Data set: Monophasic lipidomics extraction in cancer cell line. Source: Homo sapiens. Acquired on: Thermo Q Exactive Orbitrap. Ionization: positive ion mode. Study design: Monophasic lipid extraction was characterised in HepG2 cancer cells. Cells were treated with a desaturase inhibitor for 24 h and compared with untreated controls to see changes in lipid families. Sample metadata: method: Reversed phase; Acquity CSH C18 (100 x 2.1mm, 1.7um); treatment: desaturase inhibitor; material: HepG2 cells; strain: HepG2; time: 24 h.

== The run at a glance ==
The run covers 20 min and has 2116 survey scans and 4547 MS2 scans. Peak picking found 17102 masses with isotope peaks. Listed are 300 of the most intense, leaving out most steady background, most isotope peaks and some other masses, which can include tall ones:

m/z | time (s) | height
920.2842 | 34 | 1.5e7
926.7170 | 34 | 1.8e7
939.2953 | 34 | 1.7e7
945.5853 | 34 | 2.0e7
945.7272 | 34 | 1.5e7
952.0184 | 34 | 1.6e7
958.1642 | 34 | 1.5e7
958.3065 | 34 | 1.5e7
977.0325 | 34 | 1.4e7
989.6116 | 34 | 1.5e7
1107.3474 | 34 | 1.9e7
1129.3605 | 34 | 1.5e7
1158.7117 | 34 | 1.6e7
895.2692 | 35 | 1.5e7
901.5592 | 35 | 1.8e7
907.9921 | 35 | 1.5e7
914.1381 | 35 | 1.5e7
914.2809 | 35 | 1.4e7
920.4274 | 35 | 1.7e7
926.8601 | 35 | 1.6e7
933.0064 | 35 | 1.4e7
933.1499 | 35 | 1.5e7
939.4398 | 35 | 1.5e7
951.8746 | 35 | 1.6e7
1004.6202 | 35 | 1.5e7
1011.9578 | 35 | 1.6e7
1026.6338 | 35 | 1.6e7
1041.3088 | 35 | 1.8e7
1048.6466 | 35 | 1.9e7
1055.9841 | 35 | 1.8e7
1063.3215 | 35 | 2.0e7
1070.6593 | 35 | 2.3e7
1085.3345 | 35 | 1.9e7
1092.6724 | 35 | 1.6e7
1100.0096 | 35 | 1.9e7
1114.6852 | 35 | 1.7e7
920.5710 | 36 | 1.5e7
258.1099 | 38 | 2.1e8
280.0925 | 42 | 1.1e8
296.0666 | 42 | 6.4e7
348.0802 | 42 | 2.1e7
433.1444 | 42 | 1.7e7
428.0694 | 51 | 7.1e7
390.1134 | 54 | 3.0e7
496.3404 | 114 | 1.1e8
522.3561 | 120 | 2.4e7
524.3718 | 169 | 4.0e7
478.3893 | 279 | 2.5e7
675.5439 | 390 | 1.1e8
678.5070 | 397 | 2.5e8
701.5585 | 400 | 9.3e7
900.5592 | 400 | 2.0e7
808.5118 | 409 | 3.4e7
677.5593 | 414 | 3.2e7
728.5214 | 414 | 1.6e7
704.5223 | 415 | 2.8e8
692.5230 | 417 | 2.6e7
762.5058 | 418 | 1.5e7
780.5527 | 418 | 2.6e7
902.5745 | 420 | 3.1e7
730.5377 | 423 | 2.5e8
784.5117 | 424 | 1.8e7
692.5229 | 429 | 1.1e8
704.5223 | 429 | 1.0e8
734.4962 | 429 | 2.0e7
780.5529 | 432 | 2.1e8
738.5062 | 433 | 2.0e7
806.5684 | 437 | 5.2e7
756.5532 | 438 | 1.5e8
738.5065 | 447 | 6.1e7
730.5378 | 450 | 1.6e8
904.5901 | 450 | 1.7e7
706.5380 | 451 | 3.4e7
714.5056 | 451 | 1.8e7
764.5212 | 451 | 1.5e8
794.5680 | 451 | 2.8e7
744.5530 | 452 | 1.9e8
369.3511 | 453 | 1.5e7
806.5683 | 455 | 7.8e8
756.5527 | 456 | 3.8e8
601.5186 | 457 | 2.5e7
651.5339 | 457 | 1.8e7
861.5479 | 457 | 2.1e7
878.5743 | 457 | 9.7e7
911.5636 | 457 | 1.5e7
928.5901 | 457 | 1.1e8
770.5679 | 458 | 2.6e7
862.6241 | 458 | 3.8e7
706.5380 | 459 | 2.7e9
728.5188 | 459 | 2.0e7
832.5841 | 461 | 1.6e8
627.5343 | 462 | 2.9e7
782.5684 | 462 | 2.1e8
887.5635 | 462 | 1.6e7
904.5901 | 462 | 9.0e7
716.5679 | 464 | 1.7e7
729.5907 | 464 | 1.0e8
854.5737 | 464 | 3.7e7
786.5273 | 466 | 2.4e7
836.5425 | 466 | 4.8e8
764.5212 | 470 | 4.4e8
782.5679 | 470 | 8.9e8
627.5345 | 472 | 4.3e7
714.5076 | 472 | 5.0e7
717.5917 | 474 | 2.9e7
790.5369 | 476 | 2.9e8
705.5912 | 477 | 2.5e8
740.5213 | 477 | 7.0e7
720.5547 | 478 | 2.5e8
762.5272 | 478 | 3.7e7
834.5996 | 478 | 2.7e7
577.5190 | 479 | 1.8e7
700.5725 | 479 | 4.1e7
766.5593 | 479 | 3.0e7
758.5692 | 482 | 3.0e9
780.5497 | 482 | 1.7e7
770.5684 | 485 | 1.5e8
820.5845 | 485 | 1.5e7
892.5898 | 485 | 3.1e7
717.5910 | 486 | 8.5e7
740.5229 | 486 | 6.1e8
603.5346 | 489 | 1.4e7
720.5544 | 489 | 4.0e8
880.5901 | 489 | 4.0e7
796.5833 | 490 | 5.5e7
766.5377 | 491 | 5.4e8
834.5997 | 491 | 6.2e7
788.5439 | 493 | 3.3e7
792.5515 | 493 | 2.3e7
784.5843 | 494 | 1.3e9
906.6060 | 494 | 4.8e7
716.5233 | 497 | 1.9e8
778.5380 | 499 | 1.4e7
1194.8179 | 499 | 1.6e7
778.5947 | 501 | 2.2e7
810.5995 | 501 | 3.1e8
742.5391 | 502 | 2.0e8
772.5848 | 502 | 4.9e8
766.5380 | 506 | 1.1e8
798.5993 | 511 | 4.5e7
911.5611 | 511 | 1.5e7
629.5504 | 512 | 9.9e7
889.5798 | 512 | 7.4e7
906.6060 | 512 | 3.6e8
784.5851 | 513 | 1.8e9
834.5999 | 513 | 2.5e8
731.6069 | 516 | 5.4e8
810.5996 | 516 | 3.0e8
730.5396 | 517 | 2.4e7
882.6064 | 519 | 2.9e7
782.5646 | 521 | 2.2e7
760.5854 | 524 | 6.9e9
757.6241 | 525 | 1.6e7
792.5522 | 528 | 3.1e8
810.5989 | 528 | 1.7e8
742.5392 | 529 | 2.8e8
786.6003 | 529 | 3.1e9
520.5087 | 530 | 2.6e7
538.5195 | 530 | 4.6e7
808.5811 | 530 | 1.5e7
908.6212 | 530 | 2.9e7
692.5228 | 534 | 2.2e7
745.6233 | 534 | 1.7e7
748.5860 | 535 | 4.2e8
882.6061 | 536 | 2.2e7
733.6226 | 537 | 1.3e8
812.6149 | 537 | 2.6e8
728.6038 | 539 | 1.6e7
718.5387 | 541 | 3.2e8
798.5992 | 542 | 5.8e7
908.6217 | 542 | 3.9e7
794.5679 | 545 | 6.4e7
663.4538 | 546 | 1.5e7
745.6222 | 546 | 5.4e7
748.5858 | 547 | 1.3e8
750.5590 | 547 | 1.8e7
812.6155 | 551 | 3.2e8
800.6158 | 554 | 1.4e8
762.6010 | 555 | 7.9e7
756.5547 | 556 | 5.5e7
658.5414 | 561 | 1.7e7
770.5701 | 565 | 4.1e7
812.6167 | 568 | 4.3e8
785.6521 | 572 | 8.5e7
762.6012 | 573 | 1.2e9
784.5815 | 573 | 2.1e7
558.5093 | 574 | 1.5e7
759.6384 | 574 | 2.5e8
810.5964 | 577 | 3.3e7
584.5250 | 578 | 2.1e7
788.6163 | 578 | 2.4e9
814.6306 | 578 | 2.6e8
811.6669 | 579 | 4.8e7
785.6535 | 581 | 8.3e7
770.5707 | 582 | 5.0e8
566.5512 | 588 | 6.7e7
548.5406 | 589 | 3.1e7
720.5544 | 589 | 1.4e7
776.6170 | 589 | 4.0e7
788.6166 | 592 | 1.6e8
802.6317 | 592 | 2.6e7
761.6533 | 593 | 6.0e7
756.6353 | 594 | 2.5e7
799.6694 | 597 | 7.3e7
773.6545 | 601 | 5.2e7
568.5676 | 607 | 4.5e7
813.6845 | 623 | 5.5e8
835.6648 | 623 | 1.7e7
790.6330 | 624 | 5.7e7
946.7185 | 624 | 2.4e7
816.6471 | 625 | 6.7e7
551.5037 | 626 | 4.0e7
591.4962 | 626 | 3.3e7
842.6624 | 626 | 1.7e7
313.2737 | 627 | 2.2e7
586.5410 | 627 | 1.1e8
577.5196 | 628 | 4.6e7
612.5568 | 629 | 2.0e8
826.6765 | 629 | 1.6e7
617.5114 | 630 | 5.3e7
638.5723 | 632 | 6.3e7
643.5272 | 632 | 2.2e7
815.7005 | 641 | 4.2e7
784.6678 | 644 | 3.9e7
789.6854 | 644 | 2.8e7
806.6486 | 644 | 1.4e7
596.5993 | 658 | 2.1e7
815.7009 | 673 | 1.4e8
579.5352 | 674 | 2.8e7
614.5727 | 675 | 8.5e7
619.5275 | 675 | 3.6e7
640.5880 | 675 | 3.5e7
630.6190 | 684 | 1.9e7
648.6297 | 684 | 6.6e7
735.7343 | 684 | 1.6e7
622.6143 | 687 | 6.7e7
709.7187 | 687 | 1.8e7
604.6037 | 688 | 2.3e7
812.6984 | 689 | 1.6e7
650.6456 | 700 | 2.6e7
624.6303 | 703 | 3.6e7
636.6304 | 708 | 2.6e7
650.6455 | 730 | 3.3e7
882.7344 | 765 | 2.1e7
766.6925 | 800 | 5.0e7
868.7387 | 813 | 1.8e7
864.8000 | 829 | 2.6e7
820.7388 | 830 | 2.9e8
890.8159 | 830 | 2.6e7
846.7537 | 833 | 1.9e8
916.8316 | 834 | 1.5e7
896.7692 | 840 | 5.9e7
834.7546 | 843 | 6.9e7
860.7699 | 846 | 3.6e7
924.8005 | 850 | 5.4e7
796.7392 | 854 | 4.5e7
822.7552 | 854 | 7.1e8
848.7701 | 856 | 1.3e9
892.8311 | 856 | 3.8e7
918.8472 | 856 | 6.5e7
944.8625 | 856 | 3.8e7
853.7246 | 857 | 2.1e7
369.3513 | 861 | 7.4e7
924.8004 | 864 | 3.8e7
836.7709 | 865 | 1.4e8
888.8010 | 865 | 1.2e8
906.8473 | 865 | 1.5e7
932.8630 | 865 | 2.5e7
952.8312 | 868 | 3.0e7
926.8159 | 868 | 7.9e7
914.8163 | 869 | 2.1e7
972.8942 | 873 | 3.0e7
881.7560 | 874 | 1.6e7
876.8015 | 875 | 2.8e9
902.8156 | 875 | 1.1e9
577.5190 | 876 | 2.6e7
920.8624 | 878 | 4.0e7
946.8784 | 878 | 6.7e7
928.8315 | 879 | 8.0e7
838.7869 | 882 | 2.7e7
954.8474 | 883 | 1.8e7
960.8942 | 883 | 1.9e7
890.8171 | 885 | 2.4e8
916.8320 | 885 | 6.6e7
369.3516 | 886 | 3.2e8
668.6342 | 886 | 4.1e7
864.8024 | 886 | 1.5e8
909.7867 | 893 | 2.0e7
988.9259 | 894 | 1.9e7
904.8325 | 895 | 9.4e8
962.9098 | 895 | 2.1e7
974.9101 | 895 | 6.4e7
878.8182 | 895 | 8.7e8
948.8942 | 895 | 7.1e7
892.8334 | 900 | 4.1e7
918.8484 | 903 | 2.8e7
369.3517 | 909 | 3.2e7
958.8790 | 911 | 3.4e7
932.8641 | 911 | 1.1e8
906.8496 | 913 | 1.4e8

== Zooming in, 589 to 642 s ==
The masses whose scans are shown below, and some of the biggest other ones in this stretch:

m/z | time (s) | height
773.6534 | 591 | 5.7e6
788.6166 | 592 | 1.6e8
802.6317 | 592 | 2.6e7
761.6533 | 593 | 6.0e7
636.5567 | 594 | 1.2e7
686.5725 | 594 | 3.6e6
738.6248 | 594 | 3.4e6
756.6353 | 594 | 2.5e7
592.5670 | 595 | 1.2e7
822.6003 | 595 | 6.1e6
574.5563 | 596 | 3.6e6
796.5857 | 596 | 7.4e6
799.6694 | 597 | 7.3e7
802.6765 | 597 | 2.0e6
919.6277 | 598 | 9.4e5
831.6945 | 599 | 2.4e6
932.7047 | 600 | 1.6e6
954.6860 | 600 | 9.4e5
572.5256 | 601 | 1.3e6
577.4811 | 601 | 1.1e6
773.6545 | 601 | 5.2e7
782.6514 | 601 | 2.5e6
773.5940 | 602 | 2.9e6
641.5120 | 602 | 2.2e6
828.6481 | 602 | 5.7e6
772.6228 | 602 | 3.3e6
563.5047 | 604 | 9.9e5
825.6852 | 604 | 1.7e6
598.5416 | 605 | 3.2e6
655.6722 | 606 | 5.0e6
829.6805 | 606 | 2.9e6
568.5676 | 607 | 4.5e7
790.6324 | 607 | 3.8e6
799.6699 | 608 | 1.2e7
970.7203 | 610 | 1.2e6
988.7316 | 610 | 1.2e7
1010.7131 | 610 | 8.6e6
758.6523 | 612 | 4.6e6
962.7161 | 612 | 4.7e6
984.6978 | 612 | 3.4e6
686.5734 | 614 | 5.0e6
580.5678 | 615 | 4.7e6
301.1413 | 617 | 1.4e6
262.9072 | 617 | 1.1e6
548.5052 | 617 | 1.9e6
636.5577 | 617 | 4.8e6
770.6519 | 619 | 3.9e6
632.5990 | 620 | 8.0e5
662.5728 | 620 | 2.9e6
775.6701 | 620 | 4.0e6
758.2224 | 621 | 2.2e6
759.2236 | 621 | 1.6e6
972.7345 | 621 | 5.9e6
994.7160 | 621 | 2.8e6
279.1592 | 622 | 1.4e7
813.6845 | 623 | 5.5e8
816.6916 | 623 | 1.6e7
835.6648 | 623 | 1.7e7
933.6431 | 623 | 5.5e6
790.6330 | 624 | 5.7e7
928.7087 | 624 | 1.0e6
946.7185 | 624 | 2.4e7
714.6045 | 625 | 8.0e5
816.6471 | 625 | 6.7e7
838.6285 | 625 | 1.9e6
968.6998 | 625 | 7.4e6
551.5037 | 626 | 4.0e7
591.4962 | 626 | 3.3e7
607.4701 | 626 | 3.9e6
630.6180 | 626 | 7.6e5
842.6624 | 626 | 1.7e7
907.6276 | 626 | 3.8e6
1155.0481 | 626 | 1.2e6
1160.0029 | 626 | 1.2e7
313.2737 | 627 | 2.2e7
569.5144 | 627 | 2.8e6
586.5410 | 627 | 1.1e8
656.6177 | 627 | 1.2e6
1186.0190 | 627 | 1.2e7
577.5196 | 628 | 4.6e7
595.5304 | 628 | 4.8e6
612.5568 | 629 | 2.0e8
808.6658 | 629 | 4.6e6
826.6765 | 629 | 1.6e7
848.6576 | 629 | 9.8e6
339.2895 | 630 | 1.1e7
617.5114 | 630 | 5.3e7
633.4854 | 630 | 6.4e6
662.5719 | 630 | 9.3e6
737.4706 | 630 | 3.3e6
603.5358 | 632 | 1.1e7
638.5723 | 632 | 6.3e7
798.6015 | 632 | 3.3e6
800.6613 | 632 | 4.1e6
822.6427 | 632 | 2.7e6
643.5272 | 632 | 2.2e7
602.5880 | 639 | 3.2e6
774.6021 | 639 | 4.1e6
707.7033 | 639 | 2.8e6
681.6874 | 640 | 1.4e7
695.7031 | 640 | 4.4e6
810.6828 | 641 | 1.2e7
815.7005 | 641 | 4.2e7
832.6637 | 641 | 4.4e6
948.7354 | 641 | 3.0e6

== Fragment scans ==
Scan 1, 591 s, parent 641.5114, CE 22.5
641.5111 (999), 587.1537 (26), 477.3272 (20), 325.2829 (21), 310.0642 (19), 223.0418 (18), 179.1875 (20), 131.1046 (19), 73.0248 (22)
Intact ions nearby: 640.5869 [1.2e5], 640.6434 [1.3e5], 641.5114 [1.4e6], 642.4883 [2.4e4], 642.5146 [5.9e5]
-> Composition C39H70NaO5+; not identified further. This ion alone may not settle the call.

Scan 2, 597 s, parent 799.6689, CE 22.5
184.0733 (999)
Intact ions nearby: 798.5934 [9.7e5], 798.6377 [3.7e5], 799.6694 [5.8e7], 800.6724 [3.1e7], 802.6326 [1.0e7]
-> [M+H]+ of SM 41:2;O2, C46H91N2O6P.
Peak assignments:
  m/z 184.0733 C5H15NO4P+

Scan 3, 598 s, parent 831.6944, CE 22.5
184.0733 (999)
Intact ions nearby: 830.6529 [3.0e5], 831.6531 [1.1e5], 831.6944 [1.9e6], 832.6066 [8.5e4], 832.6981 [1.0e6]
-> Likely formula C47H95N2O7P ([M+H]+, ion C47H96N2O7P+).
Peak assignments:
  m/z 184.0733 C5H15NO4P+

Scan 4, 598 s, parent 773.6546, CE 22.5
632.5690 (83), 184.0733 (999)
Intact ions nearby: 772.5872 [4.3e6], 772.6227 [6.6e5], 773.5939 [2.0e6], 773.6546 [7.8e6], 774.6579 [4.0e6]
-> [M+H]+ of SM 39:1;O2, C44H89N2O6P.
Peak assignments:
  m/z 184.0733 C5H15NO4P+

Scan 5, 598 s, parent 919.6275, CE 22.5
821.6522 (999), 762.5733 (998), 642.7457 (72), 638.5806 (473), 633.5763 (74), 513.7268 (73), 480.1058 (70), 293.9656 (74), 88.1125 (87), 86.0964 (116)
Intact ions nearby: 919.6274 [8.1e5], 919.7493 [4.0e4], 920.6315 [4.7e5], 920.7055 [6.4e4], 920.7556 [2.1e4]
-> Mass differences fit H3PO4 to 821.6522. Fragments with one fitting formula: 88.1125 C5H14N+, 86.0964 C5H12N+.

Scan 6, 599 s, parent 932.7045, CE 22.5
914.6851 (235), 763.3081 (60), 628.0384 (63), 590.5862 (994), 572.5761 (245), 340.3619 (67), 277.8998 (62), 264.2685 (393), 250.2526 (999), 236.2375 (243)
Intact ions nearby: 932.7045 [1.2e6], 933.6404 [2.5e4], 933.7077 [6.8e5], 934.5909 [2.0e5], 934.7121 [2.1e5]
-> Tentatively the lipid Hex2Cer 39:1;O2 (C51H97NO13, [M+H]+).
Peak assignments:
  m/z 236.2375 C16H30N+
  m/z 250.2526 C17H32N+
  m/z 264.2685 C18H34N+
  m/z 572.5761 C39H74NO+
  m/z 590.5862 C39H76NO2+

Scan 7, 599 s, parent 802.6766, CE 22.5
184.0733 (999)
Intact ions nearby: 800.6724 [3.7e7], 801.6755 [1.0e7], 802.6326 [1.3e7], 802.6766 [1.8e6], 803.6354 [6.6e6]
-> Best ion formula, uncertain: C45H93N3O6P+. This ion alone may not settle the call. The spectrum may be mixed.
Peak assignments:
  m/z 184.0733 C5H15NO4P+

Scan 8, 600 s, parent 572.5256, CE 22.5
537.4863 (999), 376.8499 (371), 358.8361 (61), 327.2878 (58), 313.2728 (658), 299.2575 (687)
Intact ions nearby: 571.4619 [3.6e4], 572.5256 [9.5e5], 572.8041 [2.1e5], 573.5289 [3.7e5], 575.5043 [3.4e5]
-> diacylglycerol; DG 15:0_16:0; C34H66O5; [M+NH4]+. Branching and the place of the chain on the backbone are not determined.
Peak assignments:
  m/z 299.2575 C18H35O3+
  m/z 313.2728 C19H37O3+
  m/z 327.2878 C20H39O3+
  m/z 537.4863 C34H65O4+ loss of H2O + NH3

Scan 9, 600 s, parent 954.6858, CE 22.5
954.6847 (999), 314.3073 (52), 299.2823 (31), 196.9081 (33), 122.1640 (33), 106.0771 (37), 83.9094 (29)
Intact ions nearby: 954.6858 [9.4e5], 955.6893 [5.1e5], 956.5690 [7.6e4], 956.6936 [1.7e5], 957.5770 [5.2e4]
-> Appears at about the same time as scan 6, and the two masses fit one molecule, C51H97NO13, as [M+H]+ there and [M+Na]+ here. That would make the ion C51H97NNaO13+.

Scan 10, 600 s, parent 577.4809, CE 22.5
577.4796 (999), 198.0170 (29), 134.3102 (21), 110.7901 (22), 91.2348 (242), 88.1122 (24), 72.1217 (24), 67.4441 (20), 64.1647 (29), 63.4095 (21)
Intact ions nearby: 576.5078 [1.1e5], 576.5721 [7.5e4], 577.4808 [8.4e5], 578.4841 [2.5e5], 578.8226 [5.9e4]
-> Elutes with scan 8, and together they fit one molecule, C34H66O5, as [M+NH4]+ there and [M+Na]+ here. The ion is then C34H66NaO5+.

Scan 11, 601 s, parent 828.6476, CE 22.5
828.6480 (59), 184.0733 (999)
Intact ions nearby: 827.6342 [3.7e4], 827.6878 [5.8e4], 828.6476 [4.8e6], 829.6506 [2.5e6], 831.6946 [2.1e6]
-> Likely formula C47H90NO8P ([M+H]+, ion C47H91NO8P+). A better scan would help confirm this.
Peak assignments:
  m/z 184.0733 C5H15NO4P+
  m/z 828.6480 C47H91NO8P+ precursor

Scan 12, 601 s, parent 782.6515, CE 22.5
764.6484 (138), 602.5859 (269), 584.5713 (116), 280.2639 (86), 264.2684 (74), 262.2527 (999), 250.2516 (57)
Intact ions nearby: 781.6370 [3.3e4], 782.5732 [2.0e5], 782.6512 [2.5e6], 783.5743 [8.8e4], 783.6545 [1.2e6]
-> Tentatively the lipid HexCer 40:2;O2 (C46H87NO8, [M+H]+).
Peak assignments:
  m/z 250.2516 C17H32N+
  m/z 262.2527 C18H32N+
  m/z 264.2684 C18H34N+
  m/z 280.2639 C18H34NO+
  m/z 602.5859 C40H76NO2+

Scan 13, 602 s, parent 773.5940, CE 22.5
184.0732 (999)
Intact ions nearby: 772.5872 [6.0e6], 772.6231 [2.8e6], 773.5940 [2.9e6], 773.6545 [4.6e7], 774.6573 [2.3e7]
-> Best ion formula, uncertain: C43H83NO8P+. The spectrum may be mixed.

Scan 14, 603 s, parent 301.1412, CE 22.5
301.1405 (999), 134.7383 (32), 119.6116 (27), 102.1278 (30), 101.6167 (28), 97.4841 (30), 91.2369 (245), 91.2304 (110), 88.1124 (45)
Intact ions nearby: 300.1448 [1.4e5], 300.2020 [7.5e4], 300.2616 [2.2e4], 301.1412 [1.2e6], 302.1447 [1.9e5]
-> Best ion formula, uncertain: C16H22NaO4+. A better scan would help confirm this.

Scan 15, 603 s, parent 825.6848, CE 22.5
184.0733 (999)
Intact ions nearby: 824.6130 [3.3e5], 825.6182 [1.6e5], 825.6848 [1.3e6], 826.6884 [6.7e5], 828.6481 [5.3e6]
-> Likely formula C48H93N2O6P ([M+H]+, ion C48H94N2O6P+). Class: Sphingolipids.
Peak assignments:
  m/z 184.0733 C5H15NO4P+

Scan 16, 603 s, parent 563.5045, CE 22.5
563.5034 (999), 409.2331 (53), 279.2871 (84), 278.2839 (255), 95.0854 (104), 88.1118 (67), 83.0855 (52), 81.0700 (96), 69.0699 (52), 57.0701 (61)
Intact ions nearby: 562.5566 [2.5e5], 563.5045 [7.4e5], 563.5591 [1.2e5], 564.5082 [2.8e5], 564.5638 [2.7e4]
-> Best ion formula, uncertain: C36H67O4+. This spectrum alone may not be enough to confirm it.

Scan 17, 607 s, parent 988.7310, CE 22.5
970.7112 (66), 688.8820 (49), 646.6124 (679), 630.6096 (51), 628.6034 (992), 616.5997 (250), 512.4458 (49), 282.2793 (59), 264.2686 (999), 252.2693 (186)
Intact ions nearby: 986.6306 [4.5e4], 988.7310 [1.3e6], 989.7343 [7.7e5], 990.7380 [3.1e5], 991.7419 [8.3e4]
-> Tentatively the lipid Hex2Cer 42:2;O3 (C54H101NO14, [M+H]+).
Peak assignments:
  m/z 252.2693 C17H34N+
  m/z 264.2686 C18H34N+
  m/z 282.2793 C18H36NO+
  m/z 512.4458 C34H58NO2+
  m/z 616.5997 C41H78NO2+
  m/z 628.6034 C42H78NO2+
  m/z 646.6124 C42H80NO3+

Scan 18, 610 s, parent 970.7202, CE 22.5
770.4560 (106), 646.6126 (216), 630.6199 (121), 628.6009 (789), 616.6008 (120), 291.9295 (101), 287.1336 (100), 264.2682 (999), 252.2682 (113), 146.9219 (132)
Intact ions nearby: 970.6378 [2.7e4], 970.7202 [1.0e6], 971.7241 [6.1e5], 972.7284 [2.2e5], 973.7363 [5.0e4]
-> Comes out with scan 17, and together they fit one molecule, C54H101NO14, as [M+H]+ there and [M+H-H2O]+ here. The ion is then C54H100NO13+.
Peak assignments:
  m/z 252.2682 C17H34N+
  m/z 264.2682 C18H34N+
  m/z 287.1336 C10H23O9+
  m/z 616.6008 C41H78NO2+
  m/z 628.6009 C42H78NO2+
  m/z 630.6199 C42H80NO2+
  m/z 646.6126 C42H80NO3+

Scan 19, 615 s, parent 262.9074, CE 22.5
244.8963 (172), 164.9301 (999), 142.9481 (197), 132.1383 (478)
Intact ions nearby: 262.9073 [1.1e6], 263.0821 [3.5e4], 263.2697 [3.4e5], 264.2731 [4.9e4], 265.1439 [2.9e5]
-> Reads as inorganic or metal-containing ion.

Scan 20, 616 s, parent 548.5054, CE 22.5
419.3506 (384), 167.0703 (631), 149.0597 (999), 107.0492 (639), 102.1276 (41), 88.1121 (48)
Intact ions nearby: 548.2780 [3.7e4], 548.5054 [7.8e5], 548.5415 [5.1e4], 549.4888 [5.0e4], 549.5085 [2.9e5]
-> [M+NH4]+ of C35H62O3; probably Irganox 1076, CCCCCCCCCCCCCCCCCCOC(=O)CCc1cc(C(C)(C)C)c(O)c(C(C)(C)C)c1 or a near isomer.
Peak assignments:
  m/z 107.0492 C7H7O+
  m/z 149.0597 C9H9O2+
  m/z 167.0703 C9H11O3+
  m/z 419.3506 C27H47O3+

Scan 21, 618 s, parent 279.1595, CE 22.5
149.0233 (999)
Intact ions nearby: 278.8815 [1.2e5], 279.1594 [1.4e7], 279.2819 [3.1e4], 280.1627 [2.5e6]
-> Likely formula C16H22O4 ([M+H]+, ion C16H23O4+). Class: Benzene and substituted derivatives.
Peak assignments:
  m/z 149.0233 C8H5O3+
Chance of each structure for C16H22O4 [M+H]+:
  Dibutyl phthalate, CCCCOC(=O)c1ccccc1C(=O)OCCCC 0.44
  Diisobutyl phthalate, CC(C)COC(=O)c1ccccc1C(=O)OCC(C)C 0.08
  Butyl isobutyl phthalate, CCCCOC(=O)c1ccccc1C(=O)OCC(C)C 0.06
  Octyl hydrogen phthalate, CCCCCCCCOC(=O)c1ccccc1C(=O)O 0.05
  none of these 0.37

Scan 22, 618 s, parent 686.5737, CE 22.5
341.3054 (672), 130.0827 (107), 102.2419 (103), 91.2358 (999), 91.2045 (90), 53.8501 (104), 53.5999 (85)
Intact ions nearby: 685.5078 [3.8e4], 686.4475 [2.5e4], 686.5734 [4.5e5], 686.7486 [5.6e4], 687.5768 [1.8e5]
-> Best ion formula, uncertain: C43H76NO5+. A better scan would help confirm this. Much of the strong signal is not assigned to this ion.

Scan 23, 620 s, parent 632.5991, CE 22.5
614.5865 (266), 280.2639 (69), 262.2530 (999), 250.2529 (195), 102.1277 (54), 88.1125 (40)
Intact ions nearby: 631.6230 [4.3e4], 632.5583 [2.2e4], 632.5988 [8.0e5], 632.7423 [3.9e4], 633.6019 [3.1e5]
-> Tentatively the lipid Cer 41:3;O2 (C41H77NO3, [M+H]+).
Peak assignments:
  m/z 88.1125 C5H14N+
  m/z 102.1277 C6H16N+
  m/z 250.2529 C17H32N+
  m/z 262.2530 C18H32N+
  m/z 280.2639 C18H34NO+
  m/z 614.5865 C41H76NO2+ loss of H2O

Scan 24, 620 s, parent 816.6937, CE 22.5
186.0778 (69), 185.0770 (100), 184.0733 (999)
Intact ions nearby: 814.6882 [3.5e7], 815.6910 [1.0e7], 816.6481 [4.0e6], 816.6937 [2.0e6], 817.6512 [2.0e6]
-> Best ion formula, uncertain: C46H95N3O6P+. This ion alone may not settle the call. The spectrum may be mixed.
Peak assignments:
  m/z 184.0733 C5H15NO4P+

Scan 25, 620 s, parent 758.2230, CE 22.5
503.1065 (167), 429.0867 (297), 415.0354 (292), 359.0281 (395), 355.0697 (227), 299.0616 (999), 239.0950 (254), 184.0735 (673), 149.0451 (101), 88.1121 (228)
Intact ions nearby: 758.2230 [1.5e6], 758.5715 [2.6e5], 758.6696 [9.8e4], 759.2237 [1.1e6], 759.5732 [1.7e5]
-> Reads as siloxane background ion.

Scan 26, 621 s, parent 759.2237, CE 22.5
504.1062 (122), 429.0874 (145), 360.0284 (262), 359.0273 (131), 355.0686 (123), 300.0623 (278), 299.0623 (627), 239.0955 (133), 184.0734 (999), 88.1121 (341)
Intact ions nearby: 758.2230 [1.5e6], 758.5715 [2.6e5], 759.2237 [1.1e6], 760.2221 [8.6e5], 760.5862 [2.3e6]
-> Fragments with one fitting formula: 88.1121 C5H14N+.

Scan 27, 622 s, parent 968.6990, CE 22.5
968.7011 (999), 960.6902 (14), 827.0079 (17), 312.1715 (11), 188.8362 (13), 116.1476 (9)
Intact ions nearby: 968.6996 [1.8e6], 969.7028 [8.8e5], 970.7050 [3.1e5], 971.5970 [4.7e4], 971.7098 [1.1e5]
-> Composition C52H99NNaO13+; not identified further. This ion alone may not settle the call.

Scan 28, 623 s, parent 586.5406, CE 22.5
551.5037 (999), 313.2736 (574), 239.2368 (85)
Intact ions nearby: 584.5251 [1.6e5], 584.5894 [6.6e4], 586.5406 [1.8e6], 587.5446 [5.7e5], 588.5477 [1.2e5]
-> [M+NH4]+ of DG 16:0_16:0, C35H68O5 (rule-based lipid annotation). The spectrum gives chain length, not branching or attachment site.
Peak assignments:
  m/z 239.2368 C16H31O+
  m/z 313.2736 C19H37O3+
  m/z 551.5037 C35H67O4+ loss of H2O + NH3

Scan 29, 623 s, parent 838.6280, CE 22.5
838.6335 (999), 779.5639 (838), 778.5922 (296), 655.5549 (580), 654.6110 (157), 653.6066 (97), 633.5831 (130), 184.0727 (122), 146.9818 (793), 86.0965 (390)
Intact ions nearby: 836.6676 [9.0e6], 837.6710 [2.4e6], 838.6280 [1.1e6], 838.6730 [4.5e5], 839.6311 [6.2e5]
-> Composition C46H90NNaO8P+; not identified further. Class: Glycerophospholipids. This ion alone may not settle the call.
Peak assignments:
  m/z 86.0965 C5H12N+
  m/z 146.9818 C2H5NaO4P+
  m/z 633.5831 C41H77O4+
  m/z 653.6066 C41H81O5+
  m/z 838.6335 C46H90NNaO8P+ precursor

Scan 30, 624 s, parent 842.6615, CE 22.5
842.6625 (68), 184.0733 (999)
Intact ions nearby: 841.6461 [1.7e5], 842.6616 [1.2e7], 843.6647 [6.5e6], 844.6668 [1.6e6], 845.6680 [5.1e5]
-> Likely formula C48H92NO8P ([M+H]+, ion C48H93NO8P+). Class: Glycerophospholipids.
Peak assignments:
  m/z 184.0733 C5H15NO4P+
  m/z 842.6625 C48H93NO8P+ precursor

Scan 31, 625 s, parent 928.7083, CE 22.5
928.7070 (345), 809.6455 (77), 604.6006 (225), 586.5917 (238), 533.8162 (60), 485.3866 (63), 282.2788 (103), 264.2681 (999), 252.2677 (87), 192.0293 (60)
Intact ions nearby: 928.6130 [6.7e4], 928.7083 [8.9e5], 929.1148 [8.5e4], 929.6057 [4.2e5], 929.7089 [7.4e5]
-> Tentatively the lipid Hex2Cer 40:1;O2 (C52H99NO13, [M+H-H2O]+).
Peak assignments:
  m/z 192.0293 C9H6NO4+
  m/z 252.2677 C17H34N+
  m/z 264.2681 C18H34N+
  m/z 282.2788 C18H36NO+
  m/z 586.5917 C40H76NO+
  m/z 604.6006 C40H78NO2+
  m/z 809.6455 C48H89O9+
  m/z 928.7070 C52H98NO12+ precursor

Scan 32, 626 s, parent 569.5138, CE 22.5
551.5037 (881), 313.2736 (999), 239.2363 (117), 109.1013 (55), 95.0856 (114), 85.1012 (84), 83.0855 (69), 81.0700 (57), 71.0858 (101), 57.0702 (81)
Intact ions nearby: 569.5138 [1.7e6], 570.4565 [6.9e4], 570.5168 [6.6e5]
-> Appears at about the same time as scan 28, and the two masses fit one molecule, C35H68O5, as [M+NH4]+ there and [M+H]+ here. Level 3: C35H68O5 | [M+H]+ | DG 16:0_16:0 or isomer. The spectrum gives chain length, not branching or attachment site.
Peak assignments:
  m/z 57.0702 C4H9+
  m/z 71.0858 C5H11+
  m/z 81.0700 C6H9+
  m/z 83.0855 C6H11+
  m/z 85.1012 C6H13+
  m/z 95.0856 C7H11+
  m/z 109.1013 C8H13+
  m/z 239.2363 C16H31O+
  m/z 313.2736 C19H37O3+
  m/z 551.5037 C35H67O4+ loss of H2O

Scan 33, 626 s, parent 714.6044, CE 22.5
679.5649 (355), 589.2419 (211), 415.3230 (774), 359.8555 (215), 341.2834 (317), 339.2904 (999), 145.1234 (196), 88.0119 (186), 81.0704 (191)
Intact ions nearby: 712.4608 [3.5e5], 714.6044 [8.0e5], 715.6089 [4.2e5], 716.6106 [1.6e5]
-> DG 18:1_24:5, C45H76O5, [M+NH4]+; diacylglycerol by its class-specific fragments. Double-bond positions are not determined.
Peak assignments:
  m/z 81.0704 C6H9+
  m/z 339.2904 C21H39O3+
  m/z 341.2834 C24H37O+
  m/z 415.3230 C27H43O3+
  m/z 679.5649 C45H75O4+ loss of H2O + NH3

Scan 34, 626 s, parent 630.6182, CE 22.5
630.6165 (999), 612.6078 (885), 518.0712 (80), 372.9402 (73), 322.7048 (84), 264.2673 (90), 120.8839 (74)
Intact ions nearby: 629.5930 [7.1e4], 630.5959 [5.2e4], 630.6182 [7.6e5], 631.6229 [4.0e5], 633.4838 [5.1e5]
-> Best ion formula, uncertain: C42H80NO2+.
Peak assignments:
  m/z 264.2673 C18H34N+
  m/z 612.6078 C42H78NO+ loss of H2O
  m/z 630.6165 C42H80NO2+ precursor

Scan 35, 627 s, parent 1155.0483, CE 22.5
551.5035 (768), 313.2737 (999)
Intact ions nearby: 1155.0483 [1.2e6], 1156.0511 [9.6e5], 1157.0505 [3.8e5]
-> Elutes with scan 28, and together they fit one molecule, C35H68O5, as [M+NH4]+ there and [2M+NH4]+ here. So this ion is probably C70H140NO10+.
Peak assignments:
  m/z 313.2737 C19H37O3+

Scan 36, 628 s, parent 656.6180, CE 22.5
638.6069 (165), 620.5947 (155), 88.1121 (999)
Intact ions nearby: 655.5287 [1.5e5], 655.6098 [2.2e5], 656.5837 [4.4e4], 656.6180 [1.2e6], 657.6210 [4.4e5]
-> Best ion formula, uncertain: C40H82NO5+. Class: Sphingolipids.
Peak assignments:
  m/z 88.1121 C5H14N+
  m/z 620.5947 C40H78NO3+ loss of 2 H2O
  m/z 638.6069 C40H80NO4+ loss of H2O

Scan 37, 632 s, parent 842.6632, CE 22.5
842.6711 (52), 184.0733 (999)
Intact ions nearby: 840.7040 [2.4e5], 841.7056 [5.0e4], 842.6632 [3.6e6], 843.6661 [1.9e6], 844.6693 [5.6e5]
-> Likely formula C48H92NO8P ([M+H]+, ion C48H93NO8P+). Class: Glycerophospholipids. A better scan would help confirm this.
Peak assignments:
  m/z 184.0733 C5H15NO4P+
  m/z 842.6711 C48H93NO8P+ precursor

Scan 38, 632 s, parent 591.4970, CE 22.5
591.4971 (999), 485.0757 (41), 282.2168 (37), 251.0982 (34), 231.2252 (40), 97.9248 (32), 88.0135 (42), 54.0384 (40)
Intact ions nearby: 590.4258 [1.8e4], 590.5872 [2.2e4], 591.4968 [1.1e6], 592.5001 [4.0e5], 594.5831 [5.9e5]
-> Elutes with scan 28, and together they fit one molecule, C35H68O5, as [M+NH4]+ there and [M+Na]+ here. So this ion is probably C35H68NaO5+.

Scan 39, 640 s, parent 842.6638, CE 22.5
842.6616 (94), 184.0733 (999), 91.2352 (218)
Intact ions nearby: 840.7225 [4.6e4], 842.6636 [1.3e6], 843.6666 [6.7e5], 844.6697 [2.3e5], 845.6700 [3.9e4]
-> Likely formula C48H92NO8P ([M+H]+, ion C48H93NO8P+). Class: Glycerophospholipids. A better scan would help confirm this.
Peak assignments:
  m/z 184.0733 C5H15NO4P+
  m/z 842.6616 C48H93NO8P+ precursor

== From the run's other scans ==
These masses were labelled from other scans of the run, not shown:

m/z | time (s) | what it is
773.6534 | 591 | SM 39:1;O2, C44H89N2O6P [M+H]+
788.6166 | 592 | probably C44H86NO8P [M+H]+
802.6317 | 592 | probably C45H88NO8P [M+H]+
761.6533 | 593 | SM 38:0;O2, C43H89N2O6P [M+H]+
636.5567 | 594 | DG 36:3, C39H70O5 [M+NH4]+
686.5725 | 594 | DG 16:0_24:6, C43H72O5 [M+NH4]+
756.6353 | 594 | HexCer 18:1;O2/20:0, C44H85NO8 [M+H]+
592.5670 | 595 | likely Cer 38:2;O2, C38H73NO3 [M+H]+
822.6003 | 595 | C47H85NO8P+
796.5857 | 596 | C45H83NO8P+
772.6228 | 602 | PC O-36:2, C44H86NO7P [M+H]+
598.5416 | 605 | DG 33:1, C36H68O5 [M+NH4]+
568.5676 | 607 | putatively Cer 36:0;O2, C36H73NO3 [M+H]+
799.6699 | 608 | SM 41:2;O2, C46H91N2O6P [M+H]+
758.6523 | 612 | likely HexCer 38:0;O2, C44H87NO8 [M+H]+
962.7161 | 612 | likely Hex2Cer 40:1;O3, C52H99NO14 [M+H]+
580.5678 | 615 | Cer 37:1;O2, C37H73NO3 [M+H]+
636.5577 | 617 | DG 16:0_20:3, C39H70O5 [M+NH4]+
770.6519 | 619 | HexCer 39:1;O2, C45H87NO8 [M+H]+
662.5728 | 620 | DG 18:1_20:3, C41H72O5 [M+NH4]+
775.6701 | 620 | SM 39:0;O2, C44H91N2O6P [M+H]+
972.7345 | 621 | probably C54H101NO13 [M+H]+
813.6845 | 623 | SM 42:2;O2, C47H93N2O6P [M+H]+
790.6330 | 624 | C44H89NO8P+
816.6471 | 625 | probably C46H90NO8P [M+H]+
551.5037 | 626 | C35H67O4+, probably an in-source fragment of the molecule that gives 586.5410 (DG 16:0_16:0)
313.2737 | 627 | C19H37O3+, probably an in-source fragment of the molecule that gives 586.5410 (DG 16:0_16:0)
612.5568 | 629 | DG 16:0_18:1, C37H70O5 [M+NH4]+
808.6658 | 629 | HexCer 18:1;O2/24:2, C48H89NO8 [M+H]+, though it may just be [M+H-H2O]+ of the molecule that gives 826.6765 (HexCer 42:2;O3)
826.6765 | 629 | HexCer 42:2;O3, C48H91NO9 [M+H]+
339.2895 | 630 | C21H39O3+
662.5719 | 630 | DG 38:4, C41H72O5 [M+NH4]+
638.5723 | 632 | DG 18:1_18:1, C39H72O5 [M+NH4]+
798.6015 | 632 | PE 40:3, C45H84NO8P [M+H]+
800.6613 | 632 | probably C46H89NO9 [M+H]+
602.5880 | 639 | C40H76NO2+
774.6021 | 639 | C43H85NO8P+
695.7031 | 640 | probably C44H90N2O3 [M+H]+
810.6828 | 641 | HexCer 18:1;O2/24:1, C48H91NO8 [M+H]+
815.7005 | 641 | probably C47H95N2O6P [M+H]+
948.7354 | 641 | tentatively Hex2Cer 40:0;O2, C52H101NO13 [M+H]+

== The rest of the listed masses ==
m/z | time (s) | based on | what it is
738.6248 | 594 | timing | probably [M+H-H2O]+ of the molecule that gives 756.6353 (HexCer 18:1;O2/20:0)
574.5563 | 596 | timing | probably [M+H-H2O]+ of the molecule that gives 592.5670 (likely Cer 38:2;O2)
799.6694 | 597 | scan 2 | SM 41:2;O2, C46H91N2O6P [M+H]+
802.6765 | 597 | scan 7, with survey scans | probably an isotope peak of 799.6694, and not the ion that its scan alone suggests
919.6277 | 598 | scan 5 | unknown
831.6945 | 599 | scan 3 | probably C47H95N2O7P [M+H]+
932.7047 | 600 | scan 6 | tentatively Hex2Cer 39:1;O2, C51H97NO13 [M+H]+
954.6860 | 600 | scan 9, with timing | probably [M+Na]+ of the molecule that gives 932.7047 (tentatively Hex2Cer 39:1;O2)
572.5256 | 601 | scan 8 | DG 15:0_16:0, C34H66O5 [M+NH4]+
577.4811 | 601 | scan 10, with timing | probably [M+Na]+ of the molecule that gives 572.5256 (DG 15:0_16:0)
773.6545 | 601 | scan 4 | SM 39:1;O2, C44H89N2O6P [M+H]+
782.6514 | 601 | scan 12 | tentatively HexCer 40:2;O2, C46H87NO8 [M+H]+
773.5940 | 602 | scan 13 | perhaps an isotope peak of C43H83NO8P+
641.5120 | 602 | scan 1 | probably C39H70NaO5+
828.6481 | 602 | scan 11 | probably C47H90NO8P [M+H]+
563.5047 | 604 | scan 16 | tentatively C36H67O4+
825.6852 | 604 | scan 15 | probably C48H93N2O6P [M+H]+
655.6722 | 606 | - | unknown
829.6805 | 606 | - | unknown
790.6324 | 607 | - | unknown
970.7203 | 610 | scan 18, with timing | probably [M+H-H2O]+ of the molecule that gives 988.7316 (tentatively Hex2Cer 42:2;O3)
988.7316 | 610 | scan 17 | tentatively Hex2Cer 42:2;O3, C54H101NO14 [M+H]+
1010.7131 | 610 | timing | probably [M+Na]+ of the molecule that gives 988.7316 (tentatively Hex2Cer 42:2;O3)
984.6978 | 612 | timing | probably [M+Na]+ of the molecule that gives 962.7161 (likely Hex2Cer 40:1;O3)
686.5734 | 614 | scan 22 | tentatively C43H76NO5+ (the spectrum may be mixed)
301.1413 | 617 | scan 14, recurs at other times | tentatively C16H22NaO4+ (perhaps background, or a peak's tail)
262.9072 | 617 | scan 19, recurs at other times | probably an inorganic or metal-containing ion (perhaps background, or a peak's tail)
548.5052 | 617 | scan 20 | likely Irganox 1076 or an isomer, C35H62O3 [M+NH4]+, usually a lab contaminant
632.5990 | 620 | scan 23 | tentatively Cer 41:3;O2, C41H77NO3 [M+H]+
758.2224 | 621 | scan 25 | probably a siloxane background ion
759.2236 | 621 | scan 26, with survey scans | probably an isotope peak of 758.2224
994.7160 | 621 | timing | probably [M+Na]+ of the molecule that gives 972.7345 (C54H101NO13)
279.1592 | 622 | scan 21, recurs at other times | probably C16H22O4 [M+H]+ (perhaps background, or a peak's tail)
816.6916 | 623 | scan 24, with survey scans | probably an isotope peak of 813.6845, and not the ion that its scan alone suggests
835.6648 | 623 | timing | probably [M+Na]+ of the molecule that gives 813.6845 (SM 42:2;O2)
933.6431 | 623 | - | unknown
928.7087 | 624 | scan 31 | tentatively Hex2Cer 40:1;O2, C52H99NO13 [M+H-H2O]+
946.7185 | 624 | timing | probably [M+H]+ of the molecule that gives 928.7087 (tentatively Hex2Cer 40:1;O2)
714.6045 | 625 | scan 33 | DG 18:1_24:5, C45H76O5 [M+NH4]+
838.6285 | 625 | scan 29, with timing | probably [M+Na]+ of the molecule that gives 816.6471 (C46H90NO8P)
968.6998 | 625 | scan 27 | probably C52H99NNaO13+
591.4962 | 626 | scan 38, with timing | probably [M+Na]+ of the molecule that gives 586.5410 (DG 16:0_16:0)
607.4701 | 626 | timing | probably [M+K]+ of the molecule that gives 586.5410 (DG 16:0_16:0)
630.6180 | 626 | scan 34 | tentatively C42H80NO2+
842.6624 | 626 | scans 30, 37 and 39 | probably C48H92NO8P [M+H]+
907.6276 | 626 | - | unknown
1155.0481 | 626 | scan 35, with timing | probably [2M+NH4]+ of the molecule that gives 586.5410 (DG 16:0_16:0)
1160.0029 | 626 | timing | probably [2M+Na]+ of the molecule that gives 586.5410 (DG 16:0_16:0)
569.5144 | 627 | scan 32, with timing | probably [M+H]+ of the molecule that gives 586.5410 (DG 16:0_16:0)
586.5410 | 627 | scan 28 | DG 16:0_16:0, C35H68O5 [M+NH4]+
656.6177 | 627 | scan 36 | tentatively C40H82NO5+
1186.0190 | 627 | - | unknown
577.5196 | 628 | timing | probably [M+H-H2O]+ of the molecule that gives 612.5568 (DG 16:0_18:1)
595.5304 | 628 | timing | probably [M+H]+ of the molecule that gives 612.5568 (DG 16:0_18:1)
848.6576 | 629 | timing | probably [M+Na]+ of the molecule that gives 826.6765 (HexCer 42:2;O3)
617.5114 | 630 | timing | probably [M+Na]+ of the molecule that gives 612.5568 (DG 16:0_18:1)
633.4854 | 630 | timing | probably [M+K]+ of the molecule that gives 612.5568 (DG 16:0_18:1)
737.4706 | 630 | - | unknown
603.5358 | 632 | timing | probably [M+H-H2O]+ of the molecule that gives 638.5723 (DG 18:1_18:1)
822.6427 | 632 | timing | probably [M+Na]+ of the molecule that gives 800.6613 (C46H89NO9)
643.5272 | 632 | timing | probably [M+Na]+ of the molecule that gives 638.5723 (DG 18:1_18:1)
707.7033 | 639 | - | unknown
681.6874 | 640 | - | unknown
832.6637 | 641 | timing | probably [M+Na]+ of the molecule that gives 810.6828 (HexCer 18:1;O2/24:1)

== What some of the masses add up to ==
- At 594 s, 2 masses probably come from one molecule, HexCer 18:1;O2/20:0 (C44H85NO8): 756.6353 [M+H]+ and 738.6248 [M+H-H2O]+.
- At 595 s, 2 masses probably come from one molecule, likely Cer 38:2;O2 (C38H73NO3): 592.5670 [M+H]+ and 574.5563 [M+H-H2O]+.
- At 600 s, 2 masses probably come from one molecule, tentatively Hex2Cer 39:1;O2 (C51H97NO13): 932.7047 [M+H]+ and 954.6860 [M+Na]+.
- At 601 s, 2 masses probably come from one molecule, DG 15:0_16:0 (C34H66O5): 572.5256 [M+NH4]+ and 577.4811 [M+Na]+.
- At 610 s, 3 masses probably come from one molecule, tentatively Hex2Cer 42:2;O3 (C54H101NO14): 988.7316 [M+H]+, 1010.7131 [M+Na]+ and 970.7203 [M+H-H2O]+.
- At 612 s, 2 masses probably come from one molecule, likely Hex2Cer 40:1;O3 (C52H99NO14): 962.7161 [M+H]+ and 984.6978 [M+Na]+.
- At 621 s, 2 masses probably come from one molecule, C54H101NO13: 972.7345 [M+H]+ and 994.7160 [M+Na]+.
- At 623 s, 2 masses probably come from one molecule, SM 42:2;O2 (C47H93N2O6P): 813.6845 [M+H]+ and 835.6648 [M+Na]+.
- At 624 s, 2 masses probably come from one molecule, tentatively Hex2Cer 40:1;O2 (C52H99NO13): 928.7087 [M+H-H2O]+ and 946.7185 [M+H]+.
- At 625 s, 2 masses probably come from one molecule, C46H90NO8P: 816.6471 [M+H]+ and 838.6285 [M+Na]+.
- At 627 s, 8 masses probably come from one molecule, DG 16:0_16:0 (C35H68O5): 586.5410 [M+NH4]+, 569.5144 [M+H]+, 591.4962 [M+Na]+, 607.4701 [M+K]+, 1160.0029 [2M+Na]+, 1155.0481 [2M+NH4]+, 313.2737 fragment and 551.5037 fragment.
- At 629 s, 5 masses probably come from one molecule, DG 16:0_18:1 (C37H70O5): 612.5568 [M+NH4]+, 595.5304 [M+H]+, 617.5114 [M+Na]+, 633.4854 [M+K]+ and 577.5196 [M+H-H2O]+.
- At 629 s, 2 masses probably come from one molecule, HexCer 42:2;O3 (C48H91NO9): 826.6765 [M+H]+ and 848.6576 [M+Na]+.
- At 632 s, 3 masses probably come from one molecule, DG 18:1_18:1 (C39H72O5): 638.5723 [M+NH4]+, 643.5272 [M+Na]+ and 603.5358 [M+H-H2O]+.
- At 632 s, 2 masses probably come from one molecule, C46H89NO9: 800.6613 [M+H]+ and 822.6427 [M+Na]+.
- At 641 s, 2 masses probably come from one molecule, HexCer 18:1;O2/24:1 (C48H91NO8): 810.6828 [M+H]+ and 832.6637 [M+Na]+.